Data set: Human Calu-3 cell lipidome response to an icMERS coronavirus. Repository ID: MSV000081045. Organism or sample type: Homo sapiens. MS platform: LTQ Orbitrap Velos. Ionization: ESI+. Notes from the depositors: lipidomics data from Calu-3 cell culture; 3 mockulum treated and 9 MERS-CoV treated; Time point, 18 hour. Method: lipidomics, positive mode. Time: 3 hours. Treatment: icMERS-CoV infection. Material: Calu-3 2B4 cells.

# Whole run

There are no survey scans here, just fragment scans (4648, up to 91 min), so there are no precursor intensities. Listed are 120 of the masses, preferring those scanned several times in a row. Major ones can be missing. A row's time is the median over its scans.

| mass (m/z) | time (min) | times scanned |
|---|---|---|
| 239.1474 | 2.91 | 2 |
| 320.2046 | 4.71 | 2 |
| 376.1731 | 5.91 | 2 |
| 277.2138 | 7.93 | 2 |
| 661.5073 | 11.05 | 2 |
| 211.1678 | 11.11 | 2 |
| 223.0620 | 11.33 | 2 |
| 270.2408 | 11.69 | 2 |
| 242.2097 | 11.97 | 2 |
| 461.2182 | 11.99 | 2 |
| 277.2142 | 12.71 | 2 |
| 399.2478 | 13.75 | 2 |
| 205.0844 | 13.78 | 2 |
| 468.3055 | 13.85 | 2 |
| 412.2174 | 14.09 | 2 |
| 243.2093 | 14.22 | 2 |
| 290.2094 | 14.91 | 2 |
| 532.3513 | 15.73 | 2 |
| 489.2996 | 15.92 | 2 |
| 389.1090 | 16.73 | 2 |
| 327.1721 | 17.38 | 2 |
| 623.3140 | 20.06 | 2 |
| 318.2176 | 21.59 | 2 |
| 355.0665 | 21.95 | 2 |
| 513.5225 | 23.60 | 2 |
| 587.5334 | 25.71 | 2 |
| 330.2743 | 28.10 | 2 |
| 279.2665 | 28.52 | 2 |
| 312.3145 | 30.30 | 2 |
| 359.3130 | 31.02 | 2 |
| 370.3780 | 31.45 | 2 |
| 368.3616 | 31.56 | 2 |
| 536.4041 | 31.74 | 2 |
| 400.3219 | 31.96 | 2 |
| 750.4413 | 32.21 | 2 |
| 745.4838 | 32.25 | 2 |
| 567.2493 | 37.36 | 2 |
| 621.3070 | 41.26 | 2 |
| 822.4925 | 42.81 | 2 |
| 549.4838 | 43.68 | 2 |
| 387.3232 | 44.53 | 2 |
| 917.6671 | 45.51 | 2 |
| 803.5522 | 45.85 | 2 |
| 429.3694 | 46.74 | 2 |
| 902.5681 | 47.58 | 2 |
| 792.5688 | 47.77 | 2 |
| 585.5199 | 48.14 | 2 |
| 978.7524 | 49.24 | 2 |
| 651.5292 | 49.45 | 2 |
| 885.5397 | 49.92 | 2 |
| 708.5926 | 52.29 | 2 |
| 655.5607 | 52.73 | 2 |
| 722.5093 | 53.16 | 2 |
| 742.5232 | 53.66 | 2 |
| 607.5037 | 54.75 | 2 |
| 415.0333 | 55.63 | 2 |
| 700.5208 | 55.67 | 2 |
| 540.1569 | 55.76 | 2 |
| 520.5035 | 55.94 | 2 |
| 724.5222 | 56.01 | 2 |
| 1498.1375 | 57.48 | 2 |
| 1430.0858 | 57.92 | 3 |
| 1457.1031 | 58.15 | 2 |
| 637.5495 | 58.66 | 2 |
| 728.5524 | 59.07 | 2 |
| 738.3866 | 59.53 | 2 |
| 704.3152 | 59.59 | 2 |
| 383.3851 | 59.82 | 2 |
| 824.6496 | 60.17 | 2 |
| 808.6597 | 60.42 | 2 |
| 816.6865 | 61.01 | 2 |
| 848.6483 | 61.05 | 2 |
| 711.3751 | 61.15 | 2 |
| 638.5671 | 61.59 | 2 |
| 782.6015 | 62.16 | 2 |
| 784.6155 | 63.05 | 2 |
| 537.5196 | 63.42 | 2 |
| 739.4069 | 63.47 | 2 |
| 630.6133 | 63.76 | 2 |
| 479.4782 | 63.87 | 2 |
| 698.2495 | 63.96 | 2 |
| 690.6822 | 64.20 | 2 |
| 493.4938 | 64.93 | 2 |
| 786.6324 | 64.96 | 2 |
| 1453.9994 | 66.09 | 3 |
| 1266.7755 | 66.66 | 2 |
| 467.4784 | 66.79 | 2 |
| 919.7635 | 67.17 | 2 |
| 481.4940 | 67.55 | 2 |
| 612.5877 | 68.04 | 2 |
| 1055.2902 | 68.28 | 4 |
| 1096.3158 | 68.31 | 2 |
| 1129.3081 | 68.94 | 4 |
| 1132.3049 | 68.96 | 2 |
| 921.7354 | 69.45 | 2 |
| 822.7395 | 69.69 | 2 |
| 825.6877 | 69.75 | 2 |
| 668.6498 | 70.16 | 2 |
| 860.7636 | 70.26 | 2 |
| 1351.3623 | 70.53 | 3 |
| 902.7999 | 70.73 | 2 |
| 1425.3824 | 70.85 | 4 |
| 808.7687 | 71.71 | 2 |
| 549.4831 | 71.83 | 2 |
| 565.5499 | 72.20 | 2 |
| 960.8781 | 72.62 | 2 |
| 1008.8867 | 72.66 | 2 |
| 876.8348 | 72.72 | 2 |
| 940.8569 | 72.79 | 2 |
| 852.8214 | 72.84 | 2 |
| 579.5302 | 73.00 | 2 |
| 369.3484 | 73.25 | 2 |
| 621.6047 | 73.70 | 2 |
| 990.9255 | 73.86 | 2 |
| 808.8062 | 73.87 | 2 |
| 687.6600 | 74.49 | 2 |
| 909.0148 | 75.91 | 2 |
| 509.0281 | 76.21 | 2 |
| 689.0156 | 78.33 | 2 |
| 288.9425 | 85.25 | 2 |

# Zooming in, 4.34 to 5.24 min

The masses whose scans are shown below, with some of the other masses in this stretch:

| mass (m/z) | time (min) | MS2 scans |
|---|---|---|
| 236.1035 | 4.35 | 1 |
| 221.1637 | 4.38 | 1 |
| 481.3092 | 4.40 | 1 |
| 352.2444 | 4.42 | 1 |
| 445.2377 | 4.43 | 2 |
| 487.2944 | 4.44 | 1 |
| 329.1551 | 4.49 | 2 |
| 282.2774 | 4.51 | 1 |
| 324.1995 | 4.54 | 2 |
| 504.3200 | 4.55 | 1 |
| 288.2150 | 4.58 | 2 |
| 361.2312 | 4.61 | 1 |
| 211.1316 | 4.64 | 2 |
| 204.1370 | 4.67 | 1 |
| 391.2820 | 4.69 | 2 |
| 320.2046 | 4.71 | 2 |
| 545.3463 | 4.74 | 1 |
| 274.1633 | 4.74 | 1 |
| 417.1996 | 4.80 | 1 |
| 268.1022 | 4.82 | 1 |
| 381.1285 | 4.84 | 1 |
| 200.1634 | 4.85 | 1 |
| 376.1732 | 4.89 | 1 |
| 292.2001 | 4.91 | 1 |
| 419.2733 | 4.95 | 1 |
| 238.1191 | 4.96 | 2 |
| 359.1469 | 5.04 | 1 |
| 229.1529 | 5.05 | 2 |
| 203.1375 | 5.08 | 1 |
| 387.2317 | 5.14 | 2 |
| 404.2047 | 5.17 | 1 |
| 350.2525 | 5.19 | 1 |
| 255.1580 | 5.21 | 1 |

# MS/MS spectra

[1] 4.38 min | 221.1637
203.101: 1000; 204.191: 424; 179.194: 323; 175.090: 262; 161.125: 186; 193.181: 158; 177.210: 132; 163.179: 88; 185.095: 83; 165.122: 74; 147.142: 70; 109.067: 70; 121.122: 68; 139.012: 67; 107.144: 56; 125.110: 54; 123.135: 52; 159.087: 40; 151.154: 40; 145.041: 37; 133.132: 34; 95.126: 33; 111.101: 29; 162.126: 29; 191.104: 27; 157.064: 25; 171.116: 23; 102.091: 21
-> Tentative composition C13H21N2O+. This scan alone may not settle the call. Much of the strong signal is not assigned to this ion.

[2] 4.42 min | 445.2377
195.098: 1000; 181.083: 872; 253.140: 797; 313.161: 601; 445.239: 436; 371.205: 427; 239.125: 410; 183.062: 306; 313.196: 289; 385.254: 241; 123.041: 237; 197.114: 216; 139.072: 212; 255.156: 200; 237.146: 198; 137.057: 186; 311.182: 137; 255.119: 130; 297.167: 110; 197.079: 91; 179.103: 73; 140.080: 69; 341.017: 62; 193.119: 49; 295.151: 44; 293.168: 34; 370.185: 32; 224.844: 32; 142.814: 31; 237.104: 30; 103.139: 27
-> Tentative composition C20H38NaO9+.
Peak assignments:
123.041 = C5H8NaO2+
137.057 = C6H10NaO2+
139.072 = C6H12NaO2+
179.103 = C9H16NaO2+
181.083 = C8H14NaO3+
183.062 = C7H12NaO4+
193.119 = C10H18NaO2+
195.098 = C9H16NaO3+
197.114 = C9H18NaO3+
237.146 = C12H22NaO3+
239.125 = C11H20NaO4+
253.140 = C12H22NaO4+
255.119 = C11H20NaO5+
255.156 = C12H24NaO4+
295.151 = C14H24NaO5+
297.167 = C14H26NaO5+
311.182 = C15H28NaO5+
313.161 = C14H26NaO6+
313.196 = C15H30NaO5+
371.205 = C19H31O7+
445.239 = C20H38NaO9+ (precursor)

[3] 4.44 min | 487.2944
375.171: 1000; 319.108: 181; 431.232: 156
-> Tentatively CC(C)(C)c1cc2c(c(C(C)(C)C)c1)OP(=O)(O)Oc1c(cc(C(C)(C)C)cc1C(C)(C)C)C2 (C29H43O4P, [M+H]+). Class: Organic phosphoric acids and derivatives.
Peak assignments:
319.108 = C17H20O4P+
375.171 = C21H28O4P+
431.232 = C25H36O4P+ loss of C4H8
Candidates for C29H43O4P [M+H]+, with the chance of each:
CC(C)(C)c1cc2c(c(C(C)(C)C)c1)OP(=O)(O)Oc1c(cc(C(C)(C)C)cc1C(C)(C)C)C2 (52%)
CC(C)(C)c1ccc2c(C(C)(C)C)c1Cc1c(C(C)(C)C)ccc(c1C(C)(C)C)OP(=O)(O)O2 (4%)
COP1(=O)Oc2c(cc(C(C)(C)C)cc2C(C)(C)C)-c2cc(C(C)(C)C)cc(C(C)(C)C)c2O1 (4%)
CC(C)(C)c1cc2c(c(C(C)(C)C)c1)Cc1c(cc(C(C)(C)C)cc1C(C)(C)C)OP(=O)(O)O2 (4%)
none of these (36%)

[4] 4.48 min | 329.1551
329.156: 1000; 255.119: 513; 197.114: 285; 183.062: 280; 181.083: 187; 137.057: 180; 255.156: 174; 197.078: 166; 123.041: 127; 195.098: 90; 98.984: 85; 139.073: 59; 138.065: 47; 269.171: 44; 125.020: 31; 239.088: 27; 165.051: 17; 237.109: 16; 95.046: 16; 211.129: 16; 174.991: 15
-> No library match. Formula candidates: C14H26NaO7+, score 0.09. Precursor loses C2H2O3 to 255.156, C5H8O4 to 197.114.

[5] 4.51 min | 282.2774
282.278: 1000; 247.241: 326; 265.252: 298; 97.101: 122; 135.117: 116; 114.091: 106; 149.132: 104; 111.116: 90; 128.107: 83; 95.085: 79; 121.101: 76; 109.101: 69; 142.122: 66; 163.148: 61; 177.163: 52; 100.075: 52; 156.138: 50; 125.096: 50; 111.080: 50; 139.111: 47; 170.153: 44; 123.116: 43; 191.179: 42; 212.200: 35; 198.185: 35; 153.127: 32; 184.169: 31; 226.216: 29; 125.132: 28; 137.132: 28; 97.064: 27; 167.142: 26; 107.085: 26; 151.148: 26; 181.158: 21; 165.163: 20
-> Tentatively the lipid FA 18:1 amide (C18H35NO, [M+H]+).
Peak assignments:
95.085 = C7H11+
97.064 = C6H9O+
97.101 = C7H13+
100.075 = C5H10NO+
107.085 = C8H11+
109.101 = C8H13+
111.080 = C7H11O+
111.116 = C8H15+
114.091 = C6H12NO+
121.101 = C9H13+
123.116 = C9H15+
125.096 = C8H13O+
125.132 = C9H17+
128.107 = C7H14NO+
135.117 = C10H15+
137.132 = C10H17+
139.111 = C9H15O+
142.122 = C8H16NO+
149.132 = C11H17+
151.148 = C11H19+
153.127 = C10H17O+
156.138 = C9H18NO+
165.163 = C12H21+
167.142 = C11H19O+
170.153 = C10H20NO+
181.158 = C12H21O+
184.169 = C11H22NO+ loss of C7H14
198.185 = C12H24NO+ loss of C6H12
212.200 = C13H26NO+ loss of C5H10
226.216 = C14H28NO+ loss of C4H8
247.241 = C18H31+ loss of H2O + NH3
265.252 = C18H33O+ loss of NH3
282.278 = C18H36NO+ (precursor)

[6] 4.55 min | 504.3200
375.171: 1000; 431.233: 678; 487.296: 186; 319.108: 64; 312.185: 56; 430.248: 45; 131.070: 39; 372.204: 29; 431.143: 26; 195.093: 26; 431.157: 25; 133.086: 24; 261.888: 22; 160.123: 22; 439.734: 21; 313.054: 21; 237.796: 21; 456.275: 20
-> Tentative composition C29H47NO4P+.
Peak assignments:
319.108 = C17H20O4P+
375.171 = C21H28O4P+
430.248 = C25H37NO3P+ loss of C4H10O
431.233 = C25H36O4P+ loss of C4H11N
487.296 = C29H44O4P+ loss of NH3
Candidates for C29H43O4P [M+NH4]+, with the chance of each:
CC(C)(C)c1cc2c(c(C(C)(C)C)c1)OP(=O)(O)Oc1c(cc(C(C)(C)C)cc1C(C)(C)C)C2 (47%)
none of these (53%)

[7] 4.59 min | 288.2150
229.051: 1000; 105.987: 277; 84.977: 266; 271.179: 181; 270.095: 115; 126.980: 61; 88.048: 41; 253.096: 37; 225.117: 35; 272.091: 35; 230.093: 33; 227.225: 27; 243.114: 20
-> Composition C15H30NO4+; not identified further. This scan alone may not settle the call. Much of the strong signal is not assigned to this ion.

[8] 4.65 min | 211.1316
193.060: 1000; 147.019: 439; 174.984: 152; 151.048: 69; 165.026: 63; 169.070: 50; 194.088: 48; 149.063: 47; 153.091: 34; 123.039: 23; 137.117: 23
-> Composition C12H19O3+; not identified further. This scan alone may not settle the call. Much of the strong signal is not assigned to this ion.

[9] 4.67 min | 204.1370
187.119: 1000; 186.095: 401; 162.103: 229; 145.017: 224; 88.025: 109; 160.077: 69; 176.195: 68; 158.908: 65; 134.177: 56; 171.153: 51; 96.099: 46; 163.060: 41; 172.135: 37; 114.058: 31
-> Tentative composition C13H18NO+. This scan alone may not settle the call. Much of the strong signal is not assigned to this ion.

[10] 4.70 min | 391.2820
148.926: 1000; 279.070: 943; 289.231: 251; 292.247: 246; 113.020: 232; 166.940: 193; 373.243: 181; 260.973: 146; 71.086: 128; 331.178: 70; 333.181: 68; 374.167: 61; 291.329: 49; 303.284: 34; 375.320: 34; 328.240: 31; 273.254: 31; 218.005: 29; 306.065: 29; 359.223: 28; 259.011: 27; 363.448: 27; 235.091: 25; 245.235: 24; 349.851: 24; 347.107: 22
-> Tentative composition C24H39O4+. This scan alone may not settle the call. Much of the strong signal is not assigned to this ion.

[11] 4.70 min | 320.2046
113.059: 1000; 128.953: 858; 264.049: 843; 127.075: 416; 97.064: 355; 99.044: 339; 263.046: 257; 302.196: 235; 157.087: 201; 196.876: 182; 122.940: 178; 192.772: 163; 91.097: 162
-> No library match. No formula scored well. Precursor loses H2O to 302.196. By mass alone: 127.075 C7H11O2+, 113.059 C6H9O2+, 99.044 C5H7O2+.

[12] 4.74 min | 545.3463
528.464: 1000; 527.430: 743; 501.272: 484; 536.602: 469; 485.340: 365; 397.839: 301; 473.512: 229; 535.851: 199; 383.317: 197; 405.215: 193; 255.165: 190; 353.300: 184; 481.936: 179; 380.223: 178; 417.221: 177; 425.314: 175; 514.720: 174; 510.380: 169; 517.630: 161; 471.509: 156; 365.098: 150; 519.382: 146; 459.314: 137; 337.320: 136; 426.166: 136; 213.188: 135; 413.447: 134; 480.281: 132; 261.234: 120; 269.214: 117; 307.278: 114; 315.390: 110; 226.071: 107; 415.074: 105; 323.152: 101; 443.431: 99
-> Tentative composition C31H50N2O4P+. This ion alone may not settle the call. Much of the strong signal is not assigned to this ion.

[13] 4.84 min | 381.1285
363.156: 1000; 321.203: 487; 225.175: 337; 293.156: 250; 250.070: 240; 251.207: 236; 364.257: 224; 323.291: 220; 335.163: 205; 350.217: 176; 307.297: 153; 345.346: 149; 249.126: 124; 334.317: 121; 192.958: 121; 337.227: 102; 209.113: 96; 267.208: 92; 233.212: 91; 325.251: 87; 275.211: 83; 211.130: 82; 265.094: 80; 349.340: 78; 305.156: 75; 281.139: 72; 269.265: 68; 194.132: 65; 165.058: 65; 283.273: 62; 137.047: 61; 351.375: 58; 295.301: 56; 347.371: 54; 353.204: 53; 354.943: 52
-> Tentative composition C20H22NaO6+. This scan alone may not settle the call. Much of the strong signal is not assigned to this ion.

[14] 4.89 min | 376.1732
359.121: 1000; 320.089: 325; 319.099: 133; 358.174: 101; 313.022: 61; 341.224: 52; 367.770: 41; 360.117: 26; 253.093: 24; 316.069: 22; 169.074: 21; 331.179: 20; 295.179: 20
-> Tentative composition C20H26NO6+. This scan alone may not settle the call. Much of the strong signal is not assigned to this ion.

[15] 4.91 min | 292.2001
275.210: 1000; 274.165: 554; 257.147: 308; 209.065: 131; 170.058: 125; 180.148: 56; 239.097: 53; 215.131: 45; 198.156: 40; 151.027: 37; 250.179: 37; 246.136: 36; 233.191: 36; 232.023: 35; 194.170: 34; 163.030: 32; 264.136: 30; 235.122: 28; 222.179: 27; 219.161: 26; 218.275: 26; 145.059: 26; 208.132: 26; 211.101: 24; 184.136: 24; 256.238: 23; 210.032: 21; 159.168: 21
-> Composition C16H26N3O2+; not identified further. This scan alone may not settle the call. Much of the strong signal is not assigned to this ion.

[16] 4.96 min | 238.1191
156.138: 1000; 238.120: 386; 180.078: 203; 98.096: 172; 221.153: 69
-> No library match. No formula scored well. By mass alone: 156.138 C9H18NO+, 98.096 C6H12N+.

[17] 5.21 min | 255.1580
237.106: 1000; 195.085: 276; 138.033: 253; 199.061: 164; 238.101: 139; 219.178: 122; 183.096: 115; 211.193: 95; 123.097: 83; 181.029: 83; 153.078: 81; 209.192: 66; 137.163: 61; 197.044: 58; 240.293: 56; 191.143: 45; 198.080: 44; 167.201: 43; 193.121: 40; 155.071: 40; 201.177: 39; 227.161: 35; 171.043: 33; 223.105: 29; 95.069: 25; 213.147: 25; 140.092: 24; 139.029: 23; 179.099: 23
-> Tentative composition C14H23O4+. This scan alone may not settle the call. Much of the strong signal is not assigned to this ion.

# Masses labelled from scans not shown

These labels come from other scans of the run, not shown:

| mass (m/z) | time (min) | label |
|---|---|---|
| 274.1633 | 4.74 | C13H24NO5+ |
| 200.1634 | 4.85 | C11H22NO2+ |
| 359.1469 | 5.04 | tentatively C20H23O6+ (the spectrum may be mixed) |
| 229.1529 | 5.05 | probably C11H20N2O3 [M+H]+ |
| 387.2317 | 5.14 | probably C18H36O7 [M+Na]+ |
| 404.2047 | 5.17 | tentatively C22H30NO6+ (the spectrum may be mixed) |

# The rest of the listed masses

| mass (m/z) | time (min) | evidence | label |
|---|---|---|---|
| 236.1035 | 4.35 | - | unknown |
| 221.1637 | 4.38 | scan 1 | tentatively C13H21N2O+ (the spectrum may be mixed) |
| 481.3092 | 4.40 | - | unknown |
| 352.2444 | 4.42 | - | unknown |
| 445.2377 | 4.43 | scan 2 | tentatively C20H38NaO9+ |
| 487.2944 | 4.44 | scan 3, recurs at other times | tentatively CC(C)(C)c1cc2c(c(C(C)(C)C)c1)OP(=O)(O)Oc1c(cc(C(C)(C)C)cc1C(C)(C)C)C2, C29H43O4P [M+H]+, usually a lab contaminant (perhaps background, or a peak's tail) |
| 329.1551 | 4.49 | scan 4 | unknown |
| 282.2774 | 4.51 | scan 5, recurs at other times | tentatively FA 18:1 amide, C18H35NO [M+H]+, usually a lab contaminant (perhaps background, or a peak's tail) |
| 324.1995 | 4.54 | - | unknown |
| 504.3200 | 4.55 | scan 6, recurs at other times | tentatively C29H47NO4P+ (perhaps background, or a peak's tail) |
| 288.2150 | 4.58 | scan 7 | probably C15H30NO4+ (the spectrum may be mixed) |
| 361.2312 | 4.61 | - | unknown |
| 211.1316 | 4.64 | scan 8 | probably C12H19O3+ (the spectrum may be mixed) |
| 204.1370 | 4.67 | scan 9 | tentatively C13H18NO+ (the spectrum may be mixed) |
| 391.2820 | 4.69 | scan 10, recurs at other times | tentatively C24H39O4+ (the spectrum may be mixed) (perhaps background, or a peak's tail) |
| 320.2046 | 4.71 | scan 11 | unknown |
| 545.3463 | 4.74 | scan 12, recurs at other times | tentatively C31H50N2O4P+ (the spectrum may be mixed) (perhaps background, or a peak's tail) |
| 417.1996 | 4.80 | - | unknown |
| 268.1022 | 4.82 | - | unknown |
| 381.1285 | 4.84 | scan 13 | tentatively C20H22NaO6+ (the spectrum may be mixed) |
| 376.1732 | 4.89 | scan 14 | tentatively C20H26NO6+ (the spectrum may be mixed) |
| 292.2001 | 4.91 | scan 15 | probably C16H26N3O2+ (the spectrum may be mixed) |
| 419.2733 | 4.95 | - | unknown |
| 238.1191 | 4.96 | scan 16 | unknown |
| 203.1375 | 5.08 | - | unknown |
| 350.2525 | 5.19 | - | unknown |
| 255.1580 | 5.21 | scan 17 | tentatively C14H23O4+ (the spectrum may be mixed) |